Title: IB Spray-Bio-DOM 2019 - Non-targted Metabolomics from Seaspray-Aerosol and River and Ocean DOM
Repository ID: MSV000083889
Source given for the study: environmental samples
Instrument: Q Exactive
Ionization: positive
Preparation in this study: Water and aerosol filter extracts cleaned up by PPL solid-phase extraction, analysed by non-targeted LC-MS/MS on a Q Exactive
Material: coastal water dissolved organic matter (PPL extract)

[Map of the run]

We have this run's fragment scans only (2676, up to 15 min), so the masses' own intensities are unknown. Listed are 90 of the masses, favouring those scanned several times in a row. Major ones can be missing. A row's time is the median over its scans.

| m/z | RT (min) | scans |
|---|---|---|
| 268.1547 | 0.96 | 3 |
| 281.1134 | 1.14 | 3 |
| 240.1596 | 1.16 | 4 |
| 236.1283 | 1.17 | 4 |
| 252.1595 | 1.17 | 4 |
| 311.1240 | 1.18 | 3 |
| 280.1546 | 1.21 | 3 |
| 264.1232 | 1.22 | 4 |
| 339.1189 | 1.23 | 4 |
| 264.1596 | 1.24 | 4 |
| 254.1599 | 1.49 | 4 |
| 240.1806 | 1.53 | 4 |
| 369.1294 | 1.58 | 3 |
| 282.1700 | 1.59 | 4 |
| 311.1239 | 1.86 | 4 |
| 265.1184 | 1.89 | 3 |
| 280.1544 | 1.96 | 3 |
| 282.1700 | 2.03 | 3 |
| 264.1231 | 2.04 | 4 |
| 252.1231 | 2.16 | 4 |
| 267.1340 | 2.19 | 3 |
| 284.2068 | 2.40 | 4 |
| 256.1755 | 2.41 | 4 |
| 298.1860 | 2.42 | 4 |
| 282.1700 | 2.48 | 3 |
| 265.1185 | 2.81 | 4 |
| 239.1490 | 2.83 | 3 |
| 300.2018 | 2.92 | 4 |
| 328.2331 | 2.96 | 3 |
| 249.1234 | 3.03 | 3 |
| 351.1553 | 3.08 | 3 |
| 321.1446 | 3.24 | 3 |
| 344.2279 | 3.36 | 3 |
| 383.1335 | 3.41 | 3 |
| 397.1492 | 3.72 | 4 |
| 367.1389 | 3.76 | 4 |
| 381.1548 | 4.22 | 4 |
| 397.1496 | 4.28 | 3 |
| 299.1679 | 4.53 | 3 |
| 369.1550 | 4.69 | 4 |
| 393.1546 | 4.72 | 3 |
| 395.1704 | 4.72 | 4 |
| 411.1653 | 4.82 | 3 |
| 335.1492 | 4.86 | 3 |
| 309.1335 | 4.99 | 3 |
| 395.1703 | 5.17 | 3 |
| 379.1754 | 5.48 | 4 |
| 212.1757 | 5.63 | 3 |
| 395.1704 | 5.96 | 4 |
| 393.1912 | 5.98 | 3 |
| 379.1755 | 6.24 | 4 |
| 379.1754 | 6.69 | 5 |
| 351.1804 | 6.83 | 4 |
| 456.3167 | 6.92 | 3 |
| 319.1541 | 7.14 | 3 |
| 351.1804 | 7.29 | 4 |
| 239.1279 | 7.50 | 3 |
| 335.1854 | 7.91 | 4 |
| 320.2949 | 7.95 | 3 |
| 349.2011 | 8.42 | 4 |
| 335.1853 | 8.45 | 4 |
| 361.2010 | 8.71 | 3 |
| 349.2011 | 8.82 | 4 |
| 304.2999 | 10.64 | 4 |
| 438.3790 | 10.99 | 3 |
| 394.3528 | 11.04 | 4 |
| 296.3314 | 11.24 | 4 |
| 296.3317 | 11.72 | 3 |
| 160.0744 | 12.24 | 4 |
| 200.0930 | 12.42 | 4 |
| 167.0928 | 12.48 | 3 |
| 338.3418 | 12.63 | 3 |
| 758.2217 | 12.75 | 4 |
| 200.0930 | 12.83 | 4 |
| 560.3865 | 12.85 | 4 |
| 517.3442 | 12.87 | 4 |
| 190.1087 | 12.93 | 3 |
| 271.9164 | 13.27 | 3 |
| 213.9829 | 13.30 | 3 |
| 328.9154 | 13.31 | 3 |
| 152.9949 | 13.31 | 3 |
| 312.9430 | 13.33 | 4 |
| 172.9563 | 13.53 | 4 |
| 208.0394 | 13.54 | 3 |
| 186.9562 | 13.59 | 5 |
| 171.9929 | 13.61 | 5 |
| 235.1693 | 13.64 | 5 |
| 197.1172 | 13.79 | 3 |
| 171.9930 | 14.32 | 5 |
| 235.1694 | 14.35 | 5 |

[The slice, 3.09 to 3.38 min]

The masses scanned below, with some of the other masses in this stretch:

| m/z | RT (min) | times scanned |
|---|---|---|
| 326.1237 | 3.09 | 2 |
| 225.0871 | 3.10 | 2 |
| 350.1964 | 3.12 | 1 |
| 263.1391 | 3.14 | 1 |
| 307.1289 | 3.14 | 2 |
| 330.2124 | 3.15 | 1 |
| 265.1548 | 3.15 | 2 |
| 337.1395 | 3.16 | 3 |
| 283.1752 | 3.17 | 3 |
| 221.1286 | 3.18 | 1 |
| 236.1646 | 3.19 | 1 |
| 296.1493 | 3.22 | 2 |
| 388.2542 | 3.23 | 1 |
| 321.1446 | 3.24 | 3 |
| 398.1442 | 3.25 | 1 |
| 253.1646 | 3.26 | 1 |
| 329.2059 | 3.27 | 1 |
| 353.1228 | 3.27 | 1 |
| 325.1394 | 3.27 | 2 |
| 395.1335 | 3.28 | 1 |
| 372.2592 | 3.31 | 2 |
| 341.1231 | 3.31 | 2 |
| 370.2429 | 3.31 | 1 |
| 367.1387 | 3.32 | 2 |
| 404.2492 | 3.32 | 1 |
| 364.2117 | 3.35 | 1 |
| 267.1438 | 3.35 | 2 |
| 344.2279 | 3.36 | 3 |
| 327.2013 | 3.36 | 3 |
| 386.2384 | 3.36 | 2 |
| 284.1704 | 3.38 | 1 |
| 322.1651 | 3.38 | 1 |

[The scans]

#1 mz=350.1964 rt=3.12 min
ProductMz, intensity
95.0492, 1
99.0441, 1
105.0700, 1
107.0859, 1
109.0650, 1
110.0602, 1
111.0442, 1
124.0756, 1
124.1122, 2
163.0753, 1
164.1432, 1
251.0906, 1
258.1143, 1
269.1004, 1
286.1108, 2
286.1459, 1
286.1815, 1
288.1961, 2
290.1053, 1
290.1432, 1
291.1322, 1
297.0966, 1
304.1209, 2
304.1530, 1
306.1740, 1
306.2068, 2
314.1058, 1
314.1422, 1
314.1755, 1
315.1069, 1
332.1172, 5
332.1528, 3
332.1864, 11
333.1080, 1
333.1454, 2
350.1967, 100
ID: Ion formula probably C19H28NO5+. A better scan would help confirm this. Confidence 0.83.
Annotated peaks:
  350.1967 C19H28NO5+ precursor
  332.1864 C19H26NO4+
  314.1755 C19H24NO3+
  306.2068 C18H28NO3+
  288.1961 C18H26NO2+
  251.0906 C13H15O5+
  164.1432 C11H18N+
  163.0753 C10H11O2+
  124.1122 C8H14N+
  124.0756 C7H10NO+
  111.0442 C6H7O2+
  110.0602 C6H8NO+
  109.0650 C7H9O+
  107.0859 C8H11+
  105.0700 C8H9+
  99.0441 C5H7O2+
  95.0492 C6H7O+

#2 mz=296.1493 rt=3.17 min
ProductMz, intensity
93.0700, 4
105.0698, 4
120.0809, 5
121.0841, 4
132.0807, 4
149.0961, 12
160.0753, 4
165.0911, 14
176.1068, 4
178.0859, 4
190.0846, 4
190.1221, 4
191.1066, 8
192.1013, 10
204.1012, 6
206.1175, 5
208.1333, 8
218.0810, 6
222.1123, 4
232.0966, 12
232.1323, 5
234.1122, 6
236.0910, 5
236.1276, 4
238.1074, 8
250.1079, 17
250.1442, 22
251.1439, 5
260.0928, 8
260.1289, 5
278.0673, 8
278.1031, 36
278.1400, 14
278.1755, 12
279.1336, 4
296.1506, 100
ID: C15H22NO5+; most likely C15H21NO5 as [M+H]+. No structure assigned. Confidence 0.90.
Annotated peaks:
  296.1506 C15H22NO5+ precursor
  260.1289 C15H18NO3+
  250.1442 C14H20NO3+
  250.1079 C13H16NO4+
  238.1074 C12H16NO4+
  236.1276 C13H18NO3+
  236.0910 C12H14NO4+
  234.1122 C13H16NO3+
  232.0966 C13H14NO3+
  222.1123 C12H16NO3+
  218.0810 C12H12NO3+
  208.1333 C12H18NO2+
  206.1175 C12H16NO2+
  204.1012 C12H14NO2+
  192.1013 C11H14NO2+
  191.1066 C12H15O2+
  190.1221 C12H16NO+
  178.0859 C10H12NO2+
  176.1068 C11H14NO+
  165.0911 C10H13O2+
  160.0753 C10H10NO+
  149.0961 C10H13O+
  132.0807 C9H10N+
  120.0809 C8H10N+
  105.0698 C8H9+
  93.0700 C7H9+

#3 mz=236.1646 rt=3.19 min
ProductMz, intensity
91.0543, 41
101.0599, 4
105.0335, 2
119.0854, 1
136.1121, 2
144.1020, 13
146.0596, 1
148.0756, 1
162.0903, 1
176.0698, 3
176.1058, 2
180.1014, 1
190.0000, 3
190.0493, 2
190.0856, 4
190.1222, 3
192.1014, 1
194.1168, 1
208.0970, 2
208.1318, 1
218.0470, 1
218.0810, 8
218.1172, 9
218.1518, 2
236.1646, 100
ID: C14H22NO2+; most likely C14H21NO2 as [M+H]+. No structure assigned. Confidence 0.73.
Chance of each structure for C14H21NO2 [M+H]+:
  5-(1-phenylpropan-2-ylamino)pentanoic acid, CC(Cc1ccccc1)NCCCCC(=O)O (19%)
  3-methyl-2-(1-phenylpropan-2-ylamino)butanoic acid, CC(Cc1ccccc1)NC(C(=O)O)C(C)C (4%)
  not listed (77%)
Annotated peaks:
  236.1646 C14H22NO2+ precursor
  190.1222 C12H16NO+
  144.1020 C7H14NO2+
  136.1121 C9H14N+
  101.0599 C5H9O2+
  91.0543 C7H7+

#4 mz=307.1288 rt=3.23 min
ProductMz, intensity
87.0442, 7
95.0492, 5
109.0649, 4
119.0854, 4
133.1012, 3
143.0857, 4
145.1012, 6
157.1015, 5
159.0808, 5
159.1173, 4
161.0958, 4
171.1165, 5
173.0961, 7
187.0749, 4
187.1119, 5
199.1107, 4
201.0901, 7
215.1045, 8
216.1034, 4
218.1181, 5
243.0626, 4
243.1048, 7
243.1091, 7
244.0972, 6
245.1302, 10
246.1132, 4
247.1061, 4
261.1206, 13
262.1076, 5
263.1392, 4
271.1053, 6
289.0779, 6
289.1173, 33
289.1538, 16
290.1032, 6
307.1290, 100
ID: The ion is C15H19N2O5+.

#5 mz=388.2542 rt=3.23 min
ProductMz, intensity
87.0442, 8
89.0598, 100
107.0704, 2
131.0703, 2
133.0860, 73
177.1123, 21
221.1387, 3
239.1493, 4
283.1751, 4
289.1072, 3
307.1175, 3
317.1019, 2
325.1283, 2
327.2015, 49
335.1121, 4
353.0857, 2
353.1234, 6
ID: Likely Octaethylene glycol, OCCOCCOCCOCCOCCOCCOCCOCCO (C16H34O9, [M+NH4]+). Confidence 0.87. Likely class: Organooxygen compounds.
Chance of each structure for C16H34O9 [M+NH4]+:
  Octaethylene glycol, OCCOCCOCCOCCOCCOCCOCCOCCO (87%)
  not listed (13%)
Annotated peaks:
  327.2015 C14H31O8+ (piece *OCCOCCOCCOCCOCCOCCOCCO)
  177.1123 C8H17O4+ (piece *CCOCCOCCOCCO)
  133.0860 C6H13O3+ (piece *CCOCCOCCO)
  89.0598 C4H9O2+ (piece *CCOCCO)
  87.0442 C4H7O2+

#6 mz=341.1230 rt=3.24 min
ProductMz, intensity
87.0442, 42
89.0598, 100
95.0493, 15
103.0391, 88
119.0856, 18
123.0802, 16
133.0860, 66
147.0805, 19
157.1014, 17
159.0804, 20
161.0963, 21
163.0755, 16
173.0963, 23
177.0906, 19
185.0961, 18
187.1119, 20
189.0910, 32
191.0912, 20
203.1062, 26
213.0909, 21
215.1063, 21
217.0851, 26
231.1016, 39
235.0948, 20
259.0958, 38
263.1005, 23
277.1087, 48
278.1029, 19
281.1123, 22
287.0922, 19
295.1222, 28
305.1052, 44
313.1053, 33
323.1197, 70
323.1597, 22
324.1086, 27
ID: Losses from the precursor: 3 H2O to 287.0922. Low-mass fragments fit 133.0860 C6H13O3+, 123.0802 C8H11O+, 119.0856 C9H11+, 103.0391 C4H7O3+, 95.0493 C6H7O+, 89.0598 C4H9O2+, 87.0442 C4H7O2+.

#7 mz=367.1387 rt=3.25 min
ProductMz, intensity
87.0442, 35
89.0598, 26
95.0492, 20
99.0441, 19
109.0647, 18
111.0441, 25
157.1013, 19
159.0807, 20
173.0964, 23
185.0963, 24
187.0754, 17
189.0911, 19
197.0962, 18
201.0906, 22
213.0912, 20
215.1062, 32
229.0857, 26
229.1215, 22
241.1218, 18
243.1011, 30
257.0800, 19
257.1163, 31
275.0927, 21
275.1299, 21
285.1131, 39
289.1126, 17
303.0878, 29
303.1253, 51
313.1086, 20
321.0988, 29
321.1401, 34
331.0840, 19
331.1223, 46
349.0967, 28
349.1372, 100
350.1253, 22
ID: C18H23O8+; most likely C18H22O8 as [M+H]+. No structure assigned. Confidence 0.93.
Annotated peaks:
  285.1131 C17H17O4+
  257.0800 C15H13O4+
  243.1011 C15H15O3+
  241.1218 C16H17O2+
  229.1215 C15H17O2+
  229.0857 C14H13O3+
  215.1062 C14H15O2+
  213.0912 C14H13O2+
  201.0906 C13H13O2+
  197.0962 C14H13O+
  189.0911 C12H13O2+
  187.0754 C12H11O2+
  185.0963 C13H13O+
  173.0964 C12H13O+
  159.0807 C11H11O+
  157.1013 C12H13+
  111.0441 C6H7O2+
  109.0647 C7H9O+
  99.0441 C5H7O2+
  95.0492 C6H7O+
  89.0598 C4H9O2+
  87.0442 C4H7O2+

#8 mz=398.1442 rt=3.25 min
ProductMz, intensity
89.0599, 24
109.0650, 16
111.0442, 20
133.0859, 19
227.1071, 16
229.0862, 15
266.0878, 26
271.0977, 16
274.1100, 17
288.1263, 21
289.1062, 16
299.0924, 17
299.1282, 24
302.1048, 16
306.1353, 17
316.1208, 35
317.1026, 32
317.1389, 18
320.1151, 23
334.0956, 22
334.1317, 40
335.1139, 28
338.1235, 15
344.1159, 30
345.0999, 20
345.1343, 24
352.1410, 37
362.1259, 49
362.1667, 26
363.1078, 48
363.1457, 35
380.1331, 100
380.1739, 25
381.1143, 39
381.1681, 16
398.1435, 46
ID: The ion is C18H24NO9+. A better scan would help confirm this.

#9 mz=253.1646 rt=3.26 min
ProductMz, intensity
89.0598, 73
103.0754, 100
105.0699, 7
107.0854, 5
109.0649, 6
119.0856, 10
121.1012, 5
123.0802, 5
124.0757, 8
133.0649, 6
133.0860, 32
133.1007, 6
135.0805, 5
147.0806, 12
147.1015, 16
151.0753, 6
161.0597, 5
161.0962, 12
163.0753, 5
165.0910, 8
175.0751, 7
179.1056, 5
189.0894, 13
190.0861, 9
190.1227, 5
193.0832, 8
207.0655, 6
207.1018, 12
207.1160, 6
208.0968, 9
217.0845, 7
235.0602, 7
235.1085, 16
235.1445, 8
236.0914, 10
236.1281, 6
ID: Low-mass fragments fit 147.1015 C7H15O3+, 133.0860 C6H13O3+, 124.0757 C7H10NO+, 103.0754 C5H11O2+, 89.0598 C4H9O2+. Formula candidates: C11H25O6+, score 0.39.

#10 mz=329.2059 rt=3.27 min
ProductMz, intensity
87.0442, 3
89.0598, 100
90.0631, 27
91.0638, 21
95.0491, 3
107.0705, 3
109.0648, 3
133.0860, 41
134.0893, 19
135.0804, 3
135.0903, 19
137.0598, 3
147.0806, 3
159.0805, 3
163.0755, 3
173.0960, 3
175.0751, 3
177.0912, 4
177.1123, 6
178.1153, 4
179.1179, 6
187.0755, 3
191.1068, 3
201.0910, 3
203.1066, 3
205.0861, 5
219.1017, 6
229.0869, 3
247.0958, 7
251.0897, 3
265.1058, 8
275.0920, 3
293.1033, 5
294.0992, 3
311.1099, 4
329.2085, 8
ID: Low-mass fragments fit 133.0860 C6H13O3+, 89.0598 C4H9O2+.

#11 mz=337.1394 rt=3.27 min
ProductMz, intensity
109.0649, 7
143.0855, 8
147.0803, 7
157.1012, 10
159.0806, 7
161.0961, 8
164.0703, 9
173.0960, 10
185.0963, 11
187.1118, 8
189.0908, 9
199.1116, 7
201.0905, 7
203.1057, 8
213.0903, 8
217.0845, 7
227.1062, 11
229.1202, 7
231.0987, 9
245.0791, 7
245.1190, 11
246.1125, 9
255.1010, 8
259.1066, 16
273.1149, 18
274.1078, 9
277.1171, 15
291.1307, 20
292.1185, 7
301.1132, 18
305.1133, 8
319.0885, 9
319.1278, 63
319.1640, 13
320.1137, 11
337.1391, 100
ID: Ion formula probably C16H21N2O6+.

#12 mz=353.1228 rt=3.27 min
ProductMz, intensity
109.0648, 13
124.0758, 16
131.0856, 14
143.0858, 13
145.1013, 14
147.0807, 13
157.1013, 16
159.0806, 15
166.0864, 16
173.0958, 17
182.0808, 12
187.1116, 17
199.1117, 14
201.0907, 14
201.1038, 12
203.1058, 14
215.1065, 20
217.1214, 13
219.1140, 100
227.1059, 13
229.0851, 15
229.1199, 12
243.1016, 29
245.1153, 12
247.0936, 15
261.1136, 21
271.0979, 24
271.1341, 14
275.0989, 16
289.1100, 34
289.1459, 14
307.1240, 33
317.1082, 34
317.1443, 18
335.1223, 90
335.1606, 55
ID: Ion formula probably C17H21O8+.

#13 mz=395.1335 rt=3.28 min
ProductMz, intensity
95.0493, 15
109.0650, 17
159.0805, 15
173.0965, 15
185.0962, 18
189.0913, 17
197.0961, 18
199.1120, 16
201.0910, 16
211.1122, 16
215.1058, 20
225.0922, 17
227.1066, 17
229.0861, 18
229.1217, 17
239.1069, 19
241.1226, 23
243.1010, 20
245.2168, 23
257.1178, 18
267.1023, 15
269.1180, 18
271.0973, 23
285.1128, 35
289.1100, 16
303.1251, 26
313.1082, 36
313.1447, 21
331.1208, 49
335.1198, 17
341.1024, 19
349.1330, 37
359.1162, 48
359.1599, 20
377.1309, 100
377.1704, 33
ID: Losses from the precursor: 3 H2O to 341.1024. Low-mass fragments fit 109.0650 C7H9O+, 95.0493 C6H7O+.

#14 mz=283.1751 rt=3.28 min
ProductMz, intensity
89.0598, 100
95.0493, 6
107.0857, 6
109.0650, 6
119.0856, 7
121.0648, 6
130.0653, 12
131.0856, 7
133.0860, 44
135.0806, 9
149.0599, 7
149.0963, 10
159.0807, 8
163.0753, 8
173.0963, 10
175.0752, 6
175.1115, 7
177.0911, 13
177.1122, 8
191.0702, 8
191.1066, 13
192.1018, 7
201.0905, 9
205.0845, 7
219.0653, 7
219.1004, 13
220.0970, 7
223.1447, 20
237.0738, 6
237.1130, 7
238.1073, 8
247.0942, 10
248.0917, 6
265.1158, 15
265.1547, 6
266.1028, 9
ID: Low-mass fragments fit 133.0860 C6H13O3+, 89.0598 C4H9O2+. Formula candidates: C12H27O7+, score 0.15.

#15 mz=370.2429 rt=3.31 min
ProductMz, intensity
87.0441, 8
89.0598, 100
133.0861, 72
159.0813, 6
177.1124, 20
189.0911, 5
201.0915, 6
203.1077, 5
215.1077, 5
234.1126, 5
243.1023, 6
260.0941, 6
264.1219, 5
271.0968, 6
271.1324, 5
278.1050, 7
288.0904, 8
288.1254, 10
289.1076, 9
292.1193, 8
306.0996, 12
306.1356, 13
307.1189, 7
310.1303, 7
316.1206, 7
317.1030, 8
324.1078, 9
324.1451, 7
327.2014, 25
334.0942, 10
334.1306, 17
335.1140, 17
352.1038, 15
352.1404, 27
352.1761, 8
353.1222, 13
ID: C16H36NO8+; most likely C16H32O8 as [M+NH4]+. No structure assigned. Confidence 0.84.
Chance of each structure:
  NCCOCCOCCOCCOCCOCCOCCOCCO as [M+H]+ (14%)
  1,4,7,10,13,16,19,22-octaoxacyclotetracosane, C1COCCOCCOCCOCCOCCOCCOCCO1 as [M+NH4]+ (5%)
  not listed (81%)
Annotated peaks:
  327.2014 C14H31O8+
  203.1077 C13H15O2+
  201.0915 C13H13O2+
  189.0911 C12H13O2+
  177.1124 C8H17O4+
  159.0813 C11H11O+
  133.0861 C6H13O3+
  89.0598 C4H9O2+
  87.0441 C4H7O2+

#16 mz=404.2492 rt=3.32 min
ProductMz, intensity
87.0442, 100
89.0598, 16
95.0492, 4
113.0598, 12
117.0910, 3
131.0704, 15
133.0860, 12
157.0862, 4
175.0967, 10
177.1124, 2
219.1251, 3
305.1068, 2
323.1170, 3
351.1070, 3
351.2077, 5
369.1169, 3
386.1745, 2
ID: Ion formula probably C16H38NO10+. Another ion of the same compound would help confirm this. Confidence 0.74.
Annotated peaks:
  175.0967 C8H15O4+
  157.0862 C8H13O3+
  133.0860 C6H13O3+
  131.0704 C6H11O3+
  113.0598 C6H9O2+
  95.0492 C6H7O+
  89.0598 C4H9O2+
  87.0442 C4H7O2+

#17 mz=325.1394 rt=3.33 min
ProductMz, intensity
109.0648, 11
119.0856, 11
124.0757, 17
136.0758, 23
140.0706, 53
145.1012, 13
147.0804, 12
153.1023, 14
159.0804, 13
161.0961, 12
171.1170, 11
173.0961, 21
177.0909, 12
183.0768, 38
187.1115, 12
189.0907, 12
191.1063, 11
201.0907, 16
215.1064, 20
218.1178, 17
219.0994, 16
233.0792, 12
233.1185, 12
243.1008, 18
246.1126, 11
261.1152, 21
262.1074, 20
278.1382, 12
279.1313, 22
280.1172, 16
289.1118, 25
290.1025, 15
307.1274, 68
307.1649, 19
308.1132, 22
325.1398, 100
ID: Reads as metal adduct ion. Confidence 0.54.

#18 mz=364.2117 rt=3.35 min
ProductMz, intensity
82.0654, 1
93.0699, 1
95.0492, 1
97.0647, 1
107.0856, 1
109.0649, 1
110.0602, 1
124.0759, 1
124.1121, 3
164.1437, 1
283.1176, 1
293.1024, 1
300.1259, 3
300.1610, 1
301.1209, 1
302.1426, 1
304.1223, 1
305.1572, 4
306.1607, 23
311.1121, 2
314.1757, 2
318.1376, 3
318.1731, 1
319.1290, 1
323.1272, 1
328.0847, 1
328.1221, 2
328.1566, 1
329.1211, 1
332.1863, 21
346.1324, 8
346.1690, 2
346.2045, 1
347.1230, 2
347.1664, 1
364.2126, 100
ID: Ion formula probably C20H30NO5+.

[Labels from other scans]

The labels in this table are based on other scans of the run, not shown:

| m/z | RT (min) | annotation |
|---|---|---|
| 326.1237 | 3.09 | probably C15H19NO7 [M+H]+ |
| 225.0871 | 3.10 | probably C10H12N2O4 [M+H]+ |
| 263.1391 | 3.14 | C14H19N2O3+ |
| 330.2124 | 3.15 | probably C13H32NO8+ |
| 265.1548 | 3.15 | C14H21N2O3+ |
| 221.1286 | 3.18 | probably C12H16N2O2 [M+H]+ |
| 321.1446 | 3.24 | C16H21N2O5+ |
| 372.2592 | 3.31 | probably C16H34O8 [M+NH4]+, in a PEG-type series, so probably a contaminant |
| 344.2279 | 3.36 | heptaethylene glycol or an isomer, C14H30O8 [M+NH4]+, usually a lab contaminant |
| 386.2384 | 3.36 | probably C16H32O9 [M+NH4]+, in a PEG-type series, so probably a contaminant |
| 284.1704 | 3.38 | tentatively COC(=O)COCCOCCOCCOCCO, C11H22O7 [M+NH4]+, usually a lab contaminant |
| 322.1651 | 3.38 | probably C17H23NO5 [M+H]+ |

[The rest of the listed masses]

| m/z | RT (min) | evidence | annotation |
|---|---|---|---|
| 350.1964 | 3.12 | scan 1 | tentatively C19H28NO5+ |
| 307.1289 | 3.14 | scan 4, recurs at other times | probably C15H19N2O5+ (perhaps background, or a peak's tail) |
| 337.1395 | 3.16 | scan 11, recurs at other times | tentatively C16H21N2O6+ (perhaps background, or a peak's tail) |
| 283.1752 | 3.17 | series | probably an ethoxylated polymer, in a series with steps of C2H4O |
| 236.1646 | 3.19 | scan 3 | probably C14H21NO2 [M+H]+ |
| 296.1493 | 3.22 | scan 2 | probably C15H21NO5 [M+H]+ |
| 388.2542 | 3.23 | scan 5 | likely Octaethylene glycol, C16H34O9 [M+NH4]+, usually a lab contaminant |
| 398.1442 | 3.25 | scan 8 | probably C18H24NO9+ |
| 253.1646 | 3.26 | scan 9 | not assigned |
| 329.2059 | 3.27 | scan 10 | not assigned |
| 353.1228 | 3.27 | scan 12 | tentatively C17H21O8+ |
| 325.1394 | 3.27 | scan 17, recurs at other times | probably a metal adduct ion (perhaps background, or a peak's tail) |
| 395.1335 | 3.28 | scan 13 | not assigned |
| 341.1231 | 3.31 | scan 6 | not assigned |
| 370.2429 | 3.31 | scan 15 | probably C16H32O8 [M+NH4]+ |
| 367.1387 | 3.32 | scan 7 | probably C18H22O8 [M+H]+ |
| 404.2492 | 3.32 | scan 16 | tentatively C16H38NO10+ |
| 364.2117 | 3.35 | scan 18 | tentatively C20H30NO5+ |
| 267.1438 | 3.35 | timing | probably [M+H]+ of the molecule that gives 284.1704 (tentatively COC(=O)COCCOCCOCCOCCO), usually a lab contaminant |
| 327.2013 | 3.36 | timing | probably [M+H]+ of the molecule that gives 344.2279 (heptaethylene glycol or an isomer), usually a lab contaminant |

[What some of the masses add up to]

- At 3.36 min, 2 masses probably come from one molecule, heptaethylene glycol or an isomer (C14H30O8), usually a lab contaminant: 344.2279 [M+NH4]+ and 327.2013 [M+H]+.
- At 3.38 min, 2 masses probably come from one molecule, tentatively COC(=O)COCCOCCOCCOCCO (C11H22O7), usually a lab contaminant: 284.1704 [M+NH4]+ and 267.1438 [M+H]+.